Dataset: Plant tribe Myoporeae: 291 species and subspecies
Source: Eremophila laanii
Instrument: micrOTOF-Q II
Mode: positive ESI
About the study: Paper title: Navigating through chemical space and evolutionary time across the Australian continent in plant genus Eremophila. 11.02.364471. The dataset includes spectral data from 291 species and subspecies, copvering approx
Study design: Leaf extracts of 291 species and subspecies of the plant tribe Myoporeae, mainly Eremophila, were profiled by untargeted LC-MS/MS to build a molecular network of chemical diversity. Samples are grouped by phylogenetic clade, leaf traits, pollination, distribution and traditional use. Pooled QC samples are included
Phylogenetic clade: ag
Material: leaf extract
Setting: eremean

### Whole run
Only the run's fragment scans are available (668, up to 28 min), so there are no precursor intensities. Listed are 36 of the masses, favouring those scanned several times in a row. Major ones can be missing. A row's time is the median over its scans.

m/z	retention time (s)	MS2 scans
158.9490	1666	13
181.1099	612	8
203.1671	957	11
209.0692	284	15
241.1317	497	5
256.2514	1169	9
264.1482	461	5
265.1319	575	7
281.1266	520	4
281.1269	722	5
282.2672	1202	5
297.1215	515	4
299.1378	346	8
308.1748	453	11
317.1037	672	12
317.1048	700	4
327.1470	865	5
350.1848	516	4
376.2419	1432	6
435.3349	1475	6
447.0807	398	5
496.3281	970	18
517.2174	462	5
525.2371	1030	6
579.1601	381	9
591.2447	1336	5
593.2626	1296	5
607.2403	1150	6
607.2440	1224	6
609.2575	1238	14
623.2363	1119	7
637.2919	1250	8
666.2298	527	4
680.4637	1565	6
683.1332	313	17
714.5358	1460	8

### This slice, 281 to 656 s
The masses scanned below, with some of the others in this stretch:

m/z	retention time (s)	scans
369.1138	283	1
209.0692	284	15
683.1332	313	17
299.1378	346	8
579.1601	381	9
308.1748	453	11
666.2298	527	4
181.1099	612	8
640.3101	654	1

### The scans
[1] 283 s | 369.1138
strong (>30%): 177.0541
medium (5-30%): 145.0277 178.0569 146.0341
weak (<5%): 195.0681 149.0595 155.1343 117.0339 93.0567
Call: Assigned product ions: 177.0541 C10H9O3+, 149.0595 C9H9O2+, 145.0277 C9H5O2+. [M+H]+ of C17H20O9; probably 4-Feruloylquinic acid, COc1cc(C=CC(=O)OC2C(O)CC(O)(C(=O)O)CC2O)ccc1O or a near isomer. Confidence 0.75.

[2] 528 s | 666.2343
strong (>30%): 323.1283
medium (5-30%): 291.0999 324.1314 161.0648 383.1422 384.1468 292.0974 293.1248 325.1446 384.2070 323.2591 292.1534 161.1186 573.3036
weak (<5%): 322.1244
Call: Ion C31H40NO15+, likely [M+NH4]+ of C31H36O15; structure open. Confidence 0.89. Class: 2-arylbenzofuran flavonoids. This scan alone may not settle the call.
Candidates for C31H36O15 [M+NH4]+, with the chance of each:
COc1cc(C2Oc3c(OC)cc(C=CCOC4OC(COC(=O)CC(=O)O)C(O)C(O)C4O)cc3C2COC(C)=O)ccc1O (in silico) 0.13
something else 0.87

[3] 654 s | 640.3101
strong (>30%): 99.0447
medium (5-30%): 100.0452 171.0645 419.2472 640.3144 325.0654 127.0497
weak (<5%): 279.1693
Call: Ion formula probably C28H50NO15+. This scan alone may not settle the call. Confidence 0.69.

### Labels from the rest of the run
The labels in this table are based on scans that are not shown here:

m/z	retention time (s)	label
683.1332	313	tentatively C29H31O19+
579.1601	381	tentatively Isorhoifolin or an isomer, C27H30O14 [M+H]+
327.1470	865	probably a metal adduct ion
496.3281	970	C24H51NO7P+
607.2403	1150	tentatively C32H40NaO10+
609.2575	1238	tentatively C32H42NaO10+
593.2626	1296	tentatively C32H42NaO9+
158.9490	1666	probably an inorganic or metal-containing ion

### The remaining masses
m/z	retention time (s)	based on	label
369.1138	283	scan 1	likely 4-Feruloylquinic acid or an isomer, C17H20O9 [M+H]+
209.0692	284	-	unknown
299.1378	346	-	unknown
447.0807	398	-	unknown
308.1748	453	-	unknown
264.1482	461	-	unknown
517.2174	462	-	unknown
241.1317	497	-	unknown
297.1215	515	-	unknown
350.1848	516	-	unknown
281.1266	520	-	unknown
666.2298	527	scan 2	probably C31H36O15 [M+NH4]+
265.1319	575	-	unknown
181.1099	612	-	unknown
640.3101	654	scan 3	tentatively C28H50NO15+
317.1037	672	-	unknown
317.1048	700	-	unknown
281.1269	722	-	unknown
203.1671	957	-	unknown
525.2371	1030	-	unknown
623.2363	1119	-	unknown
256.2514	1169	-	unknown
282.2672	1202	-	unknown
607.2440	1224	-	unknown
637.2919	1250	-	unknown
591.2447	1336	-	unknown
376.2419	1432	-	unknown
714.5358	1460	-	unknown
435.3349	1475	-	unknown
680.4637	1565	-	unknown